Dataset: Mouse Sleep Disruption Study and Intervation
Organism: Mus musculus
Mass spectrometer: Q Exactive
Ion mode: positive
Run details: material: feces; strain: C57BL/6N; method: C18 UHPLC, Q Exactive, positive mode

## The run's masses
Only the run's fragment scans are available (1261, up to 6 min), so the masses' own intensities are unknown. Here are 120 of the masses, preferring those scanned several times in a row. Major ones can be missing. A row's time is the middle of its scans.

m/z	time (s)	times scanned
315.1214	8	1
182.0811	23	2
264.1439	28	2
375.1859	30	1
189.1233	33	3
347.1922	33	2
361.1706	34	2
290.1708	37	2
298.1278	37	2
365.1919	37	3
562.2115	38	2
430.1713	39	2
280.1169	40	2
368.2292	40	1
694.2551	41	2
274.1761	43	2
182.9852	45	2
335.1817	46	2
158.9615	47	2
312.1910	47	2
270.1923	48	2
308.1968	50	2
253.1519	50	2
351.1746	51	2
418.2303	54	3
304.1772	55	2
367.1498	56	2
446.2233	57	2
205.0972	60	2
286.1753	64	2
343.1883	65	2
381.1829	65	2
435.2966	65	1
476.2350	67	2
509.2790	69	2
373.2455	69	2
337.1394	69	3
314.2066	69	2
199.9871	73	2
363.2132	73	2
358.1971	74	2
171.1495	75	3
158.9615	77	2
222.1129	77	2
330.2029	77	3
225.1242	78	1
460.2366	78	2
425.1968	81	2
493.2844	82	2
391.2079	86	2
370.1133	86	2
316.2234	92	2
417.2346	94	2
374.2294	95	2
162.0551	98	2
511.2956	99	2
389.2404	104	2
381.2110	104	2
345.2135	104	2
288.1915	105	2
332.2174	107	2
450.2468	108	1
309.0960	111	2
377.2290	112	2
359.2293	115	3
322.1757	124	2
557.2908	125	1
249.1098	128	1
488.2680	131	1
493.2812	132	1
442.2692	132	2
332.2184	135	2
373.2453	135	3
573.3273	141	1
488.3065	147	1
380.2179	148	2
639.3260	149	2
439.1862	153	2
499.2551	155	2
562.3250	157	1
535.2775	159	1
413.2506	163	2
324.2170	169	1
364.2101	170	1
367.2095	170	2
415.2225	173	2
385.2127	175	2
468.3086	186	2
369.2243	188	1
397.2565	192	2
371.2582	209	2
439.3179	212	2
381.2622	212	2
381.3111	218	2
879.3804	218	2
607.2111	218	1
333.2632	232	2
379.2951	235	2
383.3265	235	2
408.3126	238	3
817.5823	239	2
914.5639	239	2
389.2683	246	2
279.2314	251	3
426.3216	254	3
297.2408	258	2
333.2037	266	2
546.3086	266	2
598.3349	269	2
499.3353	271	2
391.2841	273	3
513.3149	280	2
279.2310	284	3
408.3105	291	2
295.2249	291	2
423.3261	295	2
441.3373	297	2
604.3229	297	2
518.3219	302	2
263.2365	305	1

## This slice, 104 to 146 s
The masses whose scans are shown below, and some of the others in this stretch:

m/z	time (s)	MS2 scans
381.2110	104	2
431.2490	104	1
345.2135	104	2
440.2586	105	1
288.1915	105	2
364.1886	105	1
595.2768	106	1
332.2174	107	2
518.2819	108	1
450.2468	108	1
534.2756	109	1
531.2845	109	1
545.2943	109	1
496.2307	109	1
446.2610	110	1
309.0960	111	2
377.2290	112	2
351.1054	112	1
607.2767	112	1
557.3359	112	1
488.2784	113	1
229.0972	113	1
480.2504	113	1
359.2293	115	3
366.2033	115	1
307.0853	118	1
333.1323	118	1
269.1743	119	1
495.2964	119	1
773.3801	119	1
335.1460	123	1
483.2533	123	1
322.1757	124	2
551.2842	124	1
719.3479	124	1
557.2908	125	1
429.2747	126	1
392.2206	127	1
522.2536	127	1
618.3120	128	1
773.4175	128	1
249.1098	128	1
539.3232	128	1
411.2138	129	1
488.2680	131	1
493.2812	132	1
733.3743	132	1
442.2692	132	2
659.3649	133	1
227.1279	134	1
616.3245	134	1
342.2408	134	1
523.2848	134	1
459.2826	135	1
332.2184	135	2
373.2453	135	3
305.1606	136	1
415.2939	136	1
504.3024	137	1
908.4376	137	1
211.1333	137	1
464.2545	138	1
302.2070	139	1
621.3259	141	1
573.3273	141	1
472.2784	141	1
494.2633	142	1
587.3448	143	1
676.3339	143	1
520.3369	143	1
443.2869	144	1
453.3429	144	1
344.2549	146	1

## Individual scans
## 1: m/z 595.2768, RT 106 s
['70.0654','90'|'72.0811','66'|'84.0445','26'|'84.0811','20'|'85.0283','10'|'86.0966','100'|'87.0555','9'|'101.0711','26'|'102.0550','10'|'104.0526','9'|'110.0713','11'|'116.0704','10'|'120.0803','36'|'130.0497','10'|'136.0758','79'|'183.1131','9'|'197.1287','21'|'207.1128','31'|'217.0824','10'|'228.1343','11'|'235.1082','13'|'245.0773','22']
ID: By mass alone: 130.0497 C5H8NO3+, 116.0704 C5H10NO2+, 102.0550 C4H8NO2+, 101.0711 C4H9N2O+, 87.0555 C3H7N2O+, 86.0966 C5H12N+, 85.0283 C4H5O2+, 84.0811 C5H10N+, 84.0445 C4H6NO+, 72.0811 C4H10N+, 70.0654 C4H8N+.

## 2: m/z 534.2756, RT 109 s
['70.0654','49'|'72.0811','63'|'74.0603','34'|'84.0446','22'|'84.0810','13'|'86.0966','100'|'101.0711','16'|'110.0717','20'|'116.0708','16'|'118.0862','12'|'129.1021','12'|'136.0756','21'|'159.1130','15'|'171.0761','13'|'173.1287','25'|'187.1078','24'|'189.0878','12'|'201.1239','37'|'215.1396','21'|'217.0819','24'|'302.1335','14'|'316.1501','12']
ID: Likely formula C22H39N5O10 ([M+H]+, ion C22H40N5O10+).
Fragment ions:
- m/z 70.0654 C4H8N+
- m/z 72.0811 C4H10N+
- m/z 74.0603 C3H8NO+
- m/z 84.0446 C4H6NO+
- m/z 84.0810 C5H10N+
- m/z 86.0966 C5H12N+
- m/z 101.0711 C4H9N2O+
- m/z 110.0717 C5H8N3+
- m/z 116.0708 C5H10NO2+
- m/z 118.0862 C5H12NO2+
- m/z 129.1021 C6H13N2O+
- m/z 136.0756 C8H10NO+
- m/z 159.1130 C7H15N2O2+
- m/z 171.0761 C7H11N2O3+
- m/z 173.1287 C8H17N2O2+
- m/z 187.1078 C8H15N2O3+
- m/z 189.0878 C7H13N2O4+
- m/z 201.1239 C9H17N2O3+
- m/z 215.1396 C10H19N2O3+
- m/z 217.0819 C8H13N2O5+
- m/z 302.1335 C12H20N3O6+
- m/z 316.1501 C13H22N3O6+

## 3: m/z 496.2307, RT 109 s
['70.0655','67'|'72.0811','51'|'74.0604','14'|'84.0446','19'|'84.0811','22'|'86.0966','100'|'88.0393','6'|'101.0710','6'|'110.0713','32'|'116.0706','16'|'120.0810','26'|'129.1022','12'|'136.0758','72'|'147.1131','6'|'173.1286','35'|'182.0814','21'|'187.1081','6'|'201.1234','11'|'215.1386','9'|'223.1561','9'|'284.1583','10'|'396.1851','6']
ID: By mass alone: 116.0706 C5H10NO2+, 101.0710 C4H9N2O+, 88.0393 C3H6NO2+, 86.0966 C5H12N+, 84.0811 C5H10N+, 84.0446 C4H6NO+, 74.0604 C3H8NO+, 72.0811 C4H10N+, 70.0655 C4H8N+.

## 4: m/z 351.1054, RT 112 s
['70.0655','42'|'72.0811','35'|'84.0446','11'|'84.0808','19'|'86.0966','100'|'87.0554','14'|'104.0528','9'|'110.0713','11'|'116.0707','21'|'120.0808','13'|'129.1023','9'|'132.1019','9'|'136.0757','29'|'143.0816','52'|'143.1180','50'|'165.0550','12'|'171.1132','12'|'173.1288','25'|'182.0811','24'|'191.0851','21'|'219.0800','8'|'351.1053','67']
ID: By mass alone: 116.0707 C5H10NO2+, 87.0554 C3H7N2O+, 86.0966 C5H12N+, 84.0808 C5H10N+, 84.0446 C4H6NO+, 72.0811 C4H10N+, 70.0655 C4H8N+. Candidate ion formulas, none certain: C11H20N4O7P+ 0.10.

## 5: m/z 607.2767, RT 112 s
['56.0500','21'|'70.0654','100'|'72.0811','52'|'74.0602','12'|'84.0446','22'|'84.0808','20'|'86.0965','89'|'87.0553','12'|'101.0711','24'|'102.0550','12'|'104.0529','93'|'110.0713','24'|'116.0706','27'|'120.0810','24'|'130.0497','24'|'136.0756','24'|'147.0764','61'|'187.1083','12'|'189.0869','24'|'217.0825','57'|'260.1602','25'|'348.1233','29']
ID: Ion formula probably C24H43N6O10S+.
Fragment ions:
- m/z 56.0500 C3H6N+
- m/z 70.0654 C4H8N+
- m/z 72.0811 C4H10N+
- m/z 74.0602 C3H8NO+
- m/z 84.0446 C4H6NO+
- m/z 84.0808 C5H10N+
- m/z 86.0965 C5H12N+
- m/z 87.0553 C3H7N2O+
- m/z 101.0711 C4H9N2O+
- m/z 102.0550 C4H8NO2+
- m/z 104.0529 C4H10NS+
- m/z 110.0713 C5H8N3+
- m/z 116.0706 C5H10NO2+
- m/z 130.0497 C5H8NO3+
- m/z 136.0756 C8H10NO+
- m/z 147.0764 C5H11N2O3+
- m/z 187.1083 C8H15N2O3+
- m/z 189.0869 C7H13N2O4+
- m/z 260.1602 C11H22N3O4+
- m/z 348.1233 C13H22N3O6S+

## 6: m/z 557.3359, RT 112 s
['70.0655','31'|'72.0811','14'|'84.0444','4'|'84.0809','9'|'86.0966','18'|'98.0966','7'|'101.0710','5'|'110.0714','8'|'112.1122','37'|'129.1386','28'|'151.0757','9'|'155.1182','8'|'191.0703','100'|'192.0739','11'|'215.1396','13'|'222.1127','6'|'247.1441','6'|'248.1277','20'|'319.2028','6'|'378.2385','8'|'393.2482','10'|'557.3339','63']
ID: Likely formula C30H44N4O6 ([M+H]+, ion C30H45N4O6+).
Fragment ions:
- m/z 70.0655 C4H8N+
- m/z 72.0811 C4H10N+
- m/z 84.0444 C4H6NO+
- m/z 84.0809 C5H10N+
- m/z 86.0966 C5H12N+
- m/z 98.0966 C6H12N+
- m/z 101.0710 C4H9N2O+
- m/z 110.0714 C5H8N3+
- m/z 112.1122 C7H14N+
- m/z 129.1386 C7H17N2+
- m/z 151.0757 C9H11O2+
- m/z 155.1182 C8H15N2O+
- m/z 191.0703 C11H11O3+
- m/z 215.1396 C10H19N2O3+
- m/z 222.1127 C12H16NO3+
- m/z 247.1441 C14H19N2O2+
- m/z 248.1277 C14H18NO3+
- m/z 319.2028 C18H27N2O3+
- m/z 378.2385 C20H32N3O4+
- m/z 393.2482 C20H33N4O4+
- m/z 557.3339 precursor

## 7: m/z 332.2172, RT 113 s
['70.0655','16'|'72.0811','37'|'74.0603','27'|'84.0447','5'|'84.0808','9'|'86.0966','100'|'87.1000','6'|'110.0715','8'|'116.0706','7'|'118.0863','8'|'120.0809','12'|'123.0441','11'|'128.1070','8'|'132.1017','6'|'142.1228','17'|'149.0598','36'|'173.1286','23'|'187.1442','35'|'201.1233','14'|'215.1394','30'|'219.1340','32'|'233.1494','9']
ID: Likely formula C15H29N3O5 ([M+H]+, ion C15H30N3O5+).
Ranked candidates for C15H29N3O5 [M+H]+:
- Leu-Thr-Val, CC(C)CC(N)C(=O)NC(C(=O)NC(C(=O)O)C(C)C)C(C)O: 0.07
- Val-Thr-Leu, CC(C)CC(NC(=O)C(NC(=O)C(N)C(C)C)C(C)O)C(=O)O: 0.07
- other: 0.86
Fragment ions:
- m/z 70.0655 C4H8N+
- m/z 72.0811 C4H10N+
- m/z 74.0603 C3H8NO+
- m/z 84.0447 C4H6NO+
- m/z 84.0808 C5H10N+
- m/z 86.0966 C5H12N+
- m/z 110.0715 C5H8N3+
- m/z 116.0706 C5H10NO2+
- m/z 118.0863 C5H12NO2+
- m/z 123.0441 C7H7O2+
- m/z 128.1070 C7H14NO+
- m/z 132.1017 C6H14NO2+
- m/z 142.1228 C8H16NO+
- m/z 149.0598 C9H9O2+
- m/z 173.1286 C8H17N2O2+
- m/z 187.1442 C9H19N2O2+
- m/z 201.1233 C9H17N2O3+
- m/z 215.1394 C10H19N2O3+
- m/z 219.1340 C9H19N2O4+
- m/z 233.1494 C10H21N2O4+ (loss of C5H9NO)

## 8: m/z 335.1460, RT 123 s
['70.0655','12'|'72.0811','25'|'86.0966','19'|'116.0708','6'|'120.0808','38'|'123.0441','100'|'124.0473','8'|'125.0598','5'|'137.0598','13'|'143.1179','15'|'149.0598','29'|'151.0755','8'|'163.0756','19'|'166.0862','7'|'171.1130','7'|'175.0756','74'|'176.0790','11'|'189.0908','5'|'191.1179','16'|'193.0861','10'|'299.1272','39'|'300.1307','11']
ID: By mass alone: 116.0708 C5H10NO2+, 86.0966 C5H12N+, 72.0811 C4H10N+, 70.0655 C4H8N+.

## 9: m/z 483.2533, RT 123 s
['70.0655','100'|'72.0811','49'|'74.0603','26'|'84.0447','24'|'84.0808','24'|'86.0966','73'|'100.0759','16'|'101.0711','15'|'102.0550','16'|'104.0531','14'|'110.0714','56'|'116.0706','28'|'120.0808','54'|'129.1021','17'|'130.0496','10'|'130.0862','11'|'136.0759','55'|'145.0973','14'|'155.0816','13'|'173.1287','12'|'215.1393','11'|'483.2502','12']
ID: By mass alone: 136.0759 C8H10NO+, 130.0496 C5H8NO3+, 116.0706 C5H10NO2+, 102.0550 C4H8NO2+, 101.0711 C4H9N2O+, 100.0759 C5H10NO+, 86.0966 C5H12N+, 84.0808 C5H10N+, 84.0447 C4H6NO+, 74.0603 C3H8NO+, 72.0811 C4H10N+, 70.0655 C4H8N+.

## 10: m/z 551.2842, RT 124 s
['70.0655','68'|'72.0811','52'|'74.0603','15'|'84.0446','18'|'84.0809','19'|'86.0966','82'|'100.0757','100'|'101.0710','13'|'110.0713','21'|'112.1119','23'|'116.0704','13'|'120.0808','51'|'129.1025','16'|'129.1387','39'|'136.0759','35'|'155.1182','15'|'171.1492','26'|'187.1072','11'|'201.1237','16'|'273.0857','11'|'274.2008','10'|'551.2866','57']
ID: By mass alone: 155.1182 C8H15N2O+, 136.0759 C8H10NO+, 129.1387 C7H17N2+, 129.1025 C6H13N2O+, 116.0704 C5H10NO2+, 112.1119 C7H14N+, 101.0710 C4H9N2O+, 86.0966 C5H12N+, 84.0809 C5H10N+, 84.0446 C4H6NO+, 74.0603 C3H8NO+, 72.0811 C4H10N+, 70.0655 C4H8N+.

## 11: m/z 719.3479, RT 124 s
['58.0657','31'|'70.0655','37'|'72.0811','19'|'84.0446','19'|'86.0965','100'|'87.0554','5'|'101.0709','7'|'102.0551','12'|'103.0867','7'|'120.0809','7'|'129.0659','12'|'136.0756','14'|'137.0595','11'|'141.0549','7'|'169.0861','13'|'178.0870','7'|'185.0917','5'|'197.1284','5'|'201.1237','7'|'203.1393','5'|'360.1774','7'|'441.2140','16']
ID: By mass alone: 141.0549 C7H9O3+, 103.0867 C4H11N2O+, 102.0551 C4H8NO2+, 101.0709 C4H9N2O+, 87.0554 C3H7N2O+, 86.0965 C5H12N+, 84.0446 C4H6NO+, 72.0811 C4H10N+, 70.0655 C4H8N+, 58.0657 C3H8N+.

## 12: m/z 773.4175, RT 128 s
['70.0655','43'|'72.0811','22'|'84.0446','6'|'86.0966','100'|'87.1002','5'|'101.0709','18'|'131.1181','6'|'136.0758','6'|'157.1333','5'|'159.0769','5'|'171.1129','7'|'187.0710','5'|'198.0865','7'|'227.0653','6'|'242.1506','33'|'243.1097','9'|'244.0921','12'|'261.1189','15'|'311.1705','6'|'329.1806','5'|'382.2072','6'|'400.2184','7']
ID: Ion formula probably C32H57N10O12+.
Fragment ions:
- m/z 70.0655 C4H8N+
- m/z 72.0811 C4H10N+
- m/z 84.0446 C4H6NO+
- m/z 86.0966 C5H12N+
- m/z 101.0709 C4H9N2O+
- m/z 131.1181 C6H15N2O+
- m/z 136.0758 C8H10NO+
- m/z 157.1333 C8H17N2O+
- m/z 159.0769 C6H11N2O3+
- m/z 171.1129 C8H15N2O2+
- m/z 187.0710 C7H11N2O4+
- m/z 198.0865 C8H12N3O3+
- m/z 227.0653 C9H11N2O5+
- m/z 242.1506 C11H20N3O3+
- m/z 244.0921 C9H14N3O5+
- m/z 261.1189 C9H17N4O5+

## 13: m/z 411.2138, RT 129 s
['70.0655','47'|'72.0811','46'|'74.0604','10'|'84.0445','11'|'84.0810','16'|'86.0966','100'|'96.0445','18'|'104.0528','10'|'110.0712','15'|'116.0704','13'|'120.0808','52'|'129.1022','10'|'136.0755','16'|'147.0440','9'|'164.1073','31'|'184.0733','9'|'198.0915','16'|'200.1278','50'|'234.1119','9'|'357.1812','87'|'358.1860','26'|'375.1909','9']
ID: Likely formula C20H30N2O7 ([M+H]+, ion C20H31N2O7+). A better scan would help confirm this.
Fragment ions:
- m/z 70.0655 C4H8N+
- m/z 72.0811 C4H10N+
- m/z 74.0604 C3H8NO+
- m/z 84.0445 C4H6NO+
- m/z 84.0810 C5H10N+
- m/z 86.0966 C5H12N+
- m/z 96.0445 C5H6NO+
- m/z 116.0704 C5H10NO2+
- m/z 129.1022 C6H13N2O+
- m/z 136.0755 C8H10NO+
- m/z 147.0440 C9H7O2+
- m/z 164.1073 C10H14NO+
- m/z 198.0915 C13H12NO+
- m/z 200.1278 C10H18NO3+
- m/z 234.1119 C13H16NO3+
- m/z 357.1812 C20H25N2O4+ (loss of 3 H2O)
- m/z 375.1909 C20H27N2O5+ (loss of 2 H2O)

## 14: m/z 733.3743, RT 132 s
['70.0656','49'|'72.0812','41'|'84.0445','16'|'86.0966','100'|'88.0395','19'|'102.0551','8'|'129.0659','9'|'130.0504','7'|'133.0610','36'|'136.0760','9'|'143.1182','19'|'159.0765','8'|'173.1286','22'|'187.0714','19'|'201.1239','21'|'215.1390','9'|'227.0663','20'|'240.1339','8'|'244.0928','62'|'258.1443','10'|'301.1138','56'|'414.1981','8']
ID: By mass alone: 159.0765 C6H11N2O3+, 143.1182 C7H15N2O+, 136.0760 C8H10NO+, 130.0504 C5H8NO3+, 129.0659 C5H9N2O2+, 102.0551 C4H8NO2+, 88.0395 C3H6NO2+, 86.0966 C5H12N+, 84.0445 C4H6NO+, 72.0812 C4H10N+, 70.0656 C4H8N+.

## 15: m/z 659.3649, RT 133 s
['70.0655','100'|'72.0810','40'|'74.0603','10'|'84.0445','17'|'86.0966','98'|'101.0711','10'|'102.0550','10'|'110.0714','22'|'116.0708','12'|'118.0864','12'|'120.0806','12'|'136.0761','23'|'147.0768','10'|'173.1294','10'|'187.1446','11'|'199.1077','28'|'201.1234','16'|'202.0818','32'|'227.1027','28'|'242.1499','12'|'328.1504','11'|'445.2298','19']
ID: Ion formula probably C29H51N6O11+. The call may need more than this one scan.
Fragment ions:
- m/z 70.0655 C4H8N+
- m/z 72.0810 C4H10N+
- m/z 74.0603 C3H8NO+
- m/z 84.0445 C4H6NO+
- m/z 86.0966 C5H12N+
- m/z 101.0711 C4H9N2O+
- m/z 102.0550 C4H8NO2+
- m/z 110.0714 C5H8N3+
- m/z 116.0708 C5H10NO2+
- m/z 118.0864 C5H12NO2+
- m/z 136.0761 C8H10NO+
- m/z 147.0768 C5H11N2O3+
- m/z 173.1294 C8H17N2O2+
- m/z 187.1446 C9H19N2O2+
- m/z 199.1077 C9H15N2O3+
- m/z 201.1234 C9H17N2O3+
- m/z 202.0818 C7H12N3O4+
- m/z 242.1499 C11H20N3O3+
- m/z 328.1504 C14H22N3O6+
- m/z 445.2298 C19H33N4O8+

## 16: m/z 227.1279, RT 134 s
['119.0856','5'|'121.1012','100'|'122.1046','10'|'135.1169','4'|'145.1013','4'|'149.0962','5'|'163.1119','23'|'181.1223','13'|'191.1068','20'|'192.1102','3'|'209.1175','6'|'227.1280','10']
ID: Likely formula C12H18O4 ([M+H]+, ion C12H19O4+).
Ranked candidates for C12H18O4 [M+H]+:
- 12-hydroxyjasmonic acid, O=C(O)CC1CCC(=O)C1CC=CCCO: 0.14
- 5-[4-(5-oxooxolan-2-yl)butyl]oxolan-2-one, O=C1CCC(CCCCC2CCC(=O)O2)O1: 0.14
- other: 0.72
Fragment ions:
- m/z 119.0856 C9H11+
- m/z 121.1012 C9H13+
- m/z 135.1169 C10H15+ (loss of C2H4O4)
- m/z 149.0962 C10H13O+ (loss of C2H6O3)
- m/z 163.1119 C11H15O+ (loss of CH2O2 + H2O)
- m/z 181.1223 C11H17O2+ (loss of CH2O2)
- m/z 191.1068 C12H15O2+ (loss of 2 H2O)
- m/z 209.1175 C12H17O3+ (loss of H2O)
- m/z 227.1280 precursor

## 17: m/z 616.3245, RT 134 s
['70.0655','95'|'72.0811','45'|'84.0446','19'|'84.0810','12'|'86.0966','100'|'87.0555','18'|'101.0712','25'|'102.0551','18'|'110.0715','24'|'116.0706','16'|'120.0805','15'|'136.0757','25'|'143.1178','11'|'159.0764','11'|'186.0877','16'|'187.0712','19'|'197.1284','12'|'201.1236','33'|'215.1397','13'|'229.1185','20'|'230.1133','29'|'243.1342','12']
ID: By mass alone: 159.0764 C6H11N2O3+, 116.0706 C5H10NO2+, 102.0551 C4H8NO2+, 101.0712 C4H9N2O+, 87.0555 C3H7N2O+, 86.0966 C5H12N+, 84.0810 C5H10N+, 84.0446 C4H6NO+, 72.0811 C4H10N+, 70.0655 C4H8N+.

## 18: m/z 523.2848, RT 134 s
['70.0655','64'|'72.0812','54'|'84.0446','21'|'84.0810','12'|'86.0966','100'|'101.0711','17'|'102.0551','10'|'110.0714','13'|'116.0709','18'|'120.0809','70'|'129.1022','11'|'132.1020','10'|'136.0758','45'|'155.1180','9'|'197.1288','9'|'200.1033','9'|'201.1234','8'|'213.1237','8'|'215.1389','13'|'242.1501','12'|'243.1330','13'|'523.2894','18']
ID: Ion formula probably C22H40N6NaO7+. Another ion of the same compound would help confirm this.
Fragment ions:
- m/z 70.0655 C4H8N+
- m/z 72.0812 C4H10N+
- m/z 84.0446 C4H6NO+
- m/z 84.0810 C5H10N+
- m/z 86.0966 C5H12N+
- m/z 101.0711 C4H9N2O+
- m/z 102.0551 C4H8NO2+
- m/z 110.0714 C5H8N3+
- m/z 116.0709 C5H10NO2+
- m/z 129.1022 C6H13N2O+
- m/z 132.1020 C6H14NO2+
- m/z 136.0758 C8H10NO+
- m/z 155.1180 C8H15N2O+
- m/z 197.1288 C10H17N2O2+
- m/z 200.1033 C8H14N3O3+
- m/z 201.1234 C9H17N2O3+
- m/z 215.1389 C10H19N2O3+
- m/z 523.2894 precursor

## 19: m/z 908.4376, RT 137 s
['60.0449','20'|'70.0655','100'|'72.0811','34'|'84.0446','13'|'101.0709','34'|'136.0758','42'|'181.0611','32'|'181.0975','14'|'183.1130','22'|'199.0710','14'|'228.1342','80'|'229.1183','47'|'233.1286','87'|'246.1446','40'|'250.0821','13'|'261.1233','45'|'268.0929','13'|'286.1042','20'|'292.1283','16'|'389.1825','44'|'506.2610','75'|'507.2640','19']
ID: Ion formula probably C40H62N9O15+.
Fragment ions:
- m/z 60.0449 C2H6NO+
- m/z 70.0655 C4H8N+
- m/z 72.0811 C4H10N+
- m/z 84.0446 C4H6NO+
- m/z 101.0709 C4H9N2O+
- m/z 136.0758 C8H10NO+
- m/z 181.0611 C8H9N2O3+
- m/z 181.0975 C9H13N2O2+
- m/z 183.1130 C9H15N2O2+
- m/z 199.0710 C8H11N2O4+
- m/z 228.1342 C10H18N3O3+
- m/z 233.1286 C13H17N2O2+
- m/z 261.1233 C14H17N2O3+

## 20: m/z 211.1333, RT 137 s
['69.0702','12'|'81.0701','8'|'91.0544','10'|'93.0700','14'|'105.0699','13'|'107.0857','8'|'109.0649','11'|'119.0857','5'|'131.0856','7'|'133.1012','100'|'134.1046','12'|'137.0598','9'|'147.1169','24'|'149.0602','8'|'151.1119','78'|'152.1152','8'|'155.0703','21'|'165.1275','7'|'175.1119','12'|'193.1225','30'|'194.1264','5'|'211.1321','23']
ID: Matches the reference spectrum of Jasmonic acid. Formula C12H18O3, ion [M+H]+, structure CCC=CCC1C(=O)CCC1CC(=O)O.
Fragment ions:
- m/z 69.0702 C5H9+ (piece *CC=CCC)
- m/z 81.0701 C6H9+
- m/z 91.0544 C7H7+
- m/z 93.0700 C7H9+
- m/z 105.0699 C8H9+
- m/z 107.0857 C8H11+
- m/z 109.0649 C7H9O+
- m/z 119.0857 C9H11+ (loss of C3H8O3)
- m/z 131.0856 C10H11+
- m/z 133.1012 C10H13+ (loss of C2H6O3)
- m/z 137.0598 C8H9O2+ (loss of C4H10O)
- m/z 147.1169 C11H15+ (loss of CH2O2 + H2O)
- m/z 151.1119 C10H15O+ (piece *C1CCC(=O)C1CC=CCC)
- m/z 155.0703 C8H11O3+ (piece *CC1C(=O)CCC1CC(=O)O)
- m/z 165.1275 C11H17O+ (loss of CH2O2)
- m/z 175.1119 C12H15O+ (loss of 2 H2O)
- m/z 193.1225 C12H17O2+ (loss of H2O)
- m/z 211.1321 precursor

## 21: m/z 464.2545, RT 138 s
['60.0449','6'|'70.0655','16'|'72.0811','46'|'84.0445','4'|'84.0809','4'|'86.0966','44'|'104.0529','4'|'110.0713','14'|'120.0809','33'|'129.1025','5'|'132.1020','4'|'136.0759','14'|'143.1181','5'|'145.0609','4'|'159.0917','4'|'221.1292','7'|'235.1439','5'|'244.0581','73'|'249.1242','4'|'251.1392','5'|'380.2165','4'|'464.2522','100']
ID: By mass alone: 159.0917 C10H11N2+, 143.1181 C7H15N2O+, 136.0759 C8H10NO+, 129.1025 C6H13N2O+, 86.0966 C5H12N+, 84.0809 C5H10N+, 72.0811 C4H10N+, 70.0655 C4H8N+, 60.0449 C2H6NO+.

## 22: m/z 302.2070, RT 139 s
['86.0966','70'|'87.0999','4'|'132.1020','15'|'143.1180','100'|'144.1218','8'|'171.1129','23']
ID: Likely formula C14H27N3O4 ([M+H]+, ion C14H28N3O4+).
Ranked candidates for C14H27N3O4 [M+H]+:
- Gly-Ile-Ile, CCC(C)C(NC(=O)C(NC(=O)CN)C(C)CC)C(=O)O: 0.17
- Gly-Leu-Ile, CCC(C)C(NC(=O)C(CC(C)C)NC(=O)CN)C(=O)O: 0.05
- Gly-Ile-Leu, CCC(C)C(NC(=O)CN)C(=O)NC(CC(C)C)C(=O)O: 0.04
- other: 0.74
Fragment ions:
- m/z 86.0966 C5H12N+
- m/z 132.1020 C6H14NO2+
- m/z 143.1180 C7H15N2O+
- m/z 171.1129 C8H15N2O2+

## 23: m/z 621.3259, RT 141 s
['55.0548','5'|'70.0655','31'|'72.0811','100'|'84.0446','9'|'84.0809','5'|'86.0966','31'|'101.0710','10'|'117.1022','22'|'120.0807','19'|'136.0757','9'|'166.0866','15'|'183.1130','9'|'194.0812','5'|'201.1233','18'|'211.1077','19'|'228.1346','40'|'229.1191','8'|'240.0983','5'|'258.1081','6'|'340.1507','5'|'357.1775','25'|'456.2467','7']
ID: By mass alone: 117.1022 C5H13N2O+, 101.0710 C4H9N2O+, 86.0966 C5H12N+, 84.0446 C4H6NO+, 72.0811 C4H10N+, 70.0655 C4H8N+.

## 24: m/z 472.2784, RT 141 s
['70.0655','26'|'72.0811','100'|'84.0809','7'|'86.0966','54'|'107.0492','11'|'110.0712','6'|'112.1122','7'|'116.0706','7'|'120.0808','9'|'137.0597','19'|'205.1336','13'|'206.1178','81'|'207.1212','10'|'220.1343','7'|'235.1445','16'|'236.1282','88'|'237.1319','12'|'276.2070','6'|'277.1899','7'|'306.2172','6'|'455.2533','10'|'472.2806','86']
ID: Likely formula C26H37N3O5 ([M+H]+, ion C26H38N3O5+). A better scan would help confirm this.
Ranked candidates for C26H37N3O5 [M+H]+:
- COc1cc(CCC(=O)NCCCN(CCCCN)C(=O)CCc2ccc(O)cc2)ccc1O (in silico): 0.10
- COc1cc(CCC(=O)N(CCCCN)CCCNC(=O)CCc2ccc(O)cc2)ccc1O (in silico): 0.04
- other: 0.86
Fragment ions:
- m/z 70.0655 C4H8N+
- m/z 72.0811 C4H10N+
- m/z 84.0809 C5H10N+
- m/z 86.0966 C5H12N+
- m/z 107.0492 C7H7O+
- m/z 110.0712 C5H8N3+
- m/z 112.1122 C7H14N+
- m/z 116.0706 C5H10NO2+
- m/z 137.0597 C8H9O2+
- m/z 205.1336 C12H17N2O+
- m/z 206.1178 C12H16NO2+
- m/z 220.1343 C13H18NO2+
- m/z 235.1445 C13H19N2O2+
- m/z 236.1282 C13H18NO3+
- m/z 276.2070 C16H26N3O+
- m/z 277.1899 C16H25N2O2+
- m/z 306.2172 C17H28N3O2+
- m/z 455.2533 C26H35N2O5+ (loss of NH3)
- m/z 472.2806 precursor

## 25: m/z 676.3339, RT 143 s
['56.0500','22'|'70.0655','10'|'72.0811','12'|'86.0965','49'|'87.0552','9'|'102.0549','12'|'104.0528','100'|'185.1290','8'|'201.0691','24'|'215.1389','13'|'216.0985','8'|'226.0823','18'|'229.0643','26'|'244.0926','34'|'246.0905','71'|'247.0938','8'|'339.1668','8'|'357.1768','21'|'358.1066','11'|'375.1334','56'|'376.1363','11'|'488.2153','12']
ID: Likely formula C28H49N7O10S ([M+H]+, ion C28H50N7O10S+).
Fragment ions:
- m/z 56.0500 C3H6N+
- m/z 70.0655 C4H8N+
- m/z 72.0811 C4H10N+
- m/z 86.0965 C5H12N+
- m/z 87.0552 C3H7N2O+
- m/z 102.0549 C4H8NO2+
- m/z 104.0528 C4H10NS+
- m/z 185.1290 C9H17N2O2+
- m/z 215.1389 C10H19N2O3+

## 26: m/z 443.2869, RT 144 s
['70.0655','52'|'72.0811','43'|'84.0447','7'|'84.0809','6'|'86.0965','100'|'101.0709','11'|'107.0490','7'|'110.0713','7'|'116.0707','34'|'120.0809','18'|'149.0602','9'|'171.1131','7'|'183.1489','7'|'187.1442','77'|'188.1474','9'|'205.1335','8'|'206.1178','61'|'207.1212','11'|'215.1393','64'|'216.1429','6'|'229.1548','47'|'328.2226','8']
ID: Likely formula C21H38N4O6 ([M+H]+, ion C21H39N4O6+).
Fragment ions:
- m/z 70.0655 C4H8N+
- m/z 72.0811 C4H10N+
- m/z 84.0447 C4H6NO+
- m/z 84.0809 C5H10N+
- m/z 86.0965 C5H12N+
- m/z 101.0709 C4H9N2O+
- m/z 107.0490 C7H7O+
- m/z 110.0713 C5H8N3+
- m/z 116.0707 C5H10NO2+
- m/z 149.0602 C9H9O2+
- m/z 171.1131 C8H15N2O2+
- m/z 183.1489 C10H19N2O+
- m/z 187.1442 C9H19N2O2+
- m/z 205.1335 C12H17N2O+
- m/z 206.1178 C12H16NO2+
- m/z 215.1393 C10H19N2O3+
- m/z 229.1548 C11H21N2O3+
- m/z 328.2226 C16H30N3O4+

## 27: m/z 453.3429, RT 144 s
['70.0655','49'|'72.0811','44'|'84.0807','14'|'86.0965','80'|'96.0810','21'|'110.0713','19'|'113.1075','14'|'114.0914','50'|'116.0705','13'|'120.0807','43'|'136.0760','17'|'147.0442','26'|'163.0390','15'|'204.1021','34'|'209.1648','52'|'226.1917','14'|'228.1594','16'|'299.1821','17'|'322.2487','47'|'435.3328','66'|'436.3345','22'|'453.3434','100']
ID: Ion formula probably C24H45N4O4+.
Fragment ions:
- m/z 70.0655 C4H8N+
- m/z 72.0811 C4H10N+
- m/z 84.0807 C5H10N+
- m/z 86.0965 C5H12N+
- m/z 96.0810 C6H10N+
- m/z 110.0713 C5H8N3+
- m/z 113.1075 C6H13N2+
- m/z 114.0914 C6H12NO+
- m/z 116.0705 C5H10NO2+
- m/z 136.0760 C8H10NO+
- m/z 147.0442 C9H7O2+
- m/z 163.0390 C9H7O3+
- m/z 204.1021 C12H14NO2+
- m/z 209.1648 C12H21N2O+
- m/z 226.1917 C12H24N3O+
- m/z 228.1594 C12H22NO3+
- m/z 299.1821 C14H25N3O4+•
- m/z 322.2487 C18H32N3O2+
- m/z 435.3328 C24H43N4O3+ (loss of H2O)
- m/z 453.3434 precursor

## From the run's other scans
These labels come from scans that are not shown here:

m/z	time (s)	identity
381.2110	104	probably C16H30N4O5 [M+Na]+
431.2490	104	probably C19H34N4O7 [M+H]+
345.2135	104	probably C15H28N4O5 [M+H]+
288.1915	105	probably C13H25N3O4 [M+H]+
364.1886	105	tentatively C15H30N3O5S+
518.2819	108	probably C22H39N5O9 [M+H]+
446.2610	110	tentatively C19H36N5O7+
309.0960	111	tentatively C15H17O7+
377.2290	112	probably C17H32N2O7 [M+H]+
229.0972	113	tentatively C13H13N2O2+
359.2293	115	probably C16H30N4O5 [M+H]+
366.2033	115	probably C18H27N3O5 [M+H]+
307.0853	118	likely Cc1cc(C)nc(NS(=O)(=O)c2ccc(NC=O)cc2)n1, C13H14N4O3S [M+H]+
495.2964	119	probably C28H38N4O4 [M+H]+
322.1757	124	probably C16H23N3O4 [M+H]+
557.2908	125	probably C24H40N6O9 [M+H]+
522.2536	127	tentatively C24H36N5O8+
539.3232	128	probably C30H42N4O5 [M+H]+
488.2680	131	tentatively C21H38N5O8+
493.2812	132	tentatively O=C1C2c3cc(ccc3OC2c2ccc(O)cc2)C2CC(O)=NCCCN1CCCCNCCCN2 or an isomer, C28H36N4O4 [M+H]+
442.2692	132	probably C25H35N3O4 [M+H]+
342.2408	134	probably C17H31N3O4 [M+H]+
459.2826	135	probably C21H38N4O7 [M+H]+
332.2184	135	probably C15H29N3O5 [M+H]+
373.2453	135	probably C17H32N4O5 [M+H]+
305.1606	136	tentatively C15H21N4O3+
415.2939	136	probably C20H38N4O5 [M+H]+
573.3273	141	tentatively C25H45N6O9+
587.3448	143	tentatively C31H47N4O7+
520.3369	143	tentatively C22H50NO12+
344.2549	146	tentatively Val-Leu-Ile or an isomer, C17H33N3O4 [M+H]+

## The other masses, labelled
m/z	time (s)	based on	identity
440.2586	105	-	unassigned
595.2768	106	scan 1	unassigned
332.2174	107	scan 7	probably C15H29N3O5 [M+H]+
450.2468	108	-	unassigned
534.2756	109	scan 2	probably C22H39N5O10 [M+H]+
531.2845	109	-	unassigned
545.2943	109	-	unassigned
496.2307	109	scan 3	unassigned
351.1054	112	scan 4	unassigned
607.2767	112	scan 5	tentatively C24H43N6O10S+
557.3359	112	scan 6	probably C30H44N4O6 [M+H]+
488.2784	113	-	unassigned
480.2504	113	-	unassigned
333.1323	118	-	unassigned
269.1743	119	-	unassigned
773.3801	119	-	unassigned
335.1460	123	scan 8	unassigned
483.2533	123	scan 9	unassigned
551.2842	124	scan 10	unassigned
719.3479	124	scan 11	unassigned
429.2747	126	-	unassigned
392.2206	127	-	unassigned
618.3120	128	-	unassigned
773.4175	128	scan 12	tentatively C32H57N10O12+
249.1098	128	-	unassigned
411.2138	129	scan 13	probably C20H30N2O7 [M+H]+
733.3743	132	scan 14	unassigned
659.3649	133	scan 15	tentatively C29H51N6O11+
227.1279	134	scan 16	probably C12H18O4 [M+H]+
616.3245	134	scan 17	unassigned
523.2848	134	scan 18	tentatively C22H40N6NaO7+
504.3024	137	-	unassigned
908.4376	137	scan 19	tentatively C40H62N9O15+
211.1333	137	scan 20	putatively Jasmonic acid, C12H18O3 [M+H]+
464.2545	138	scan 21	unassigned
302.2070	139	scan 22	probably C14H27N3O4 [M+H]+
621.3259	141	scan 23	unassigned
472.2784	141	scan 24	probably C26H37N3O5 [M+H]+
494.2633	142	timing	probably [M+Na]+ of the molecule that gives 472.2784 (C26H37N3O5)
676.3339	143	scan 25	probably C28H49N7O10S [M+H]+
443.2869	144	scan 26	probably C21H38N4O6 [M+H]+
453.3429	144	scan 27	tentatively C24H45N4O4+

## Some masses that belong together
- At 141 s, 2 masses probably come from one molecule, C26H37N3O5: 472.2784 [M+H]+ and 494.2633 [M+Na]+.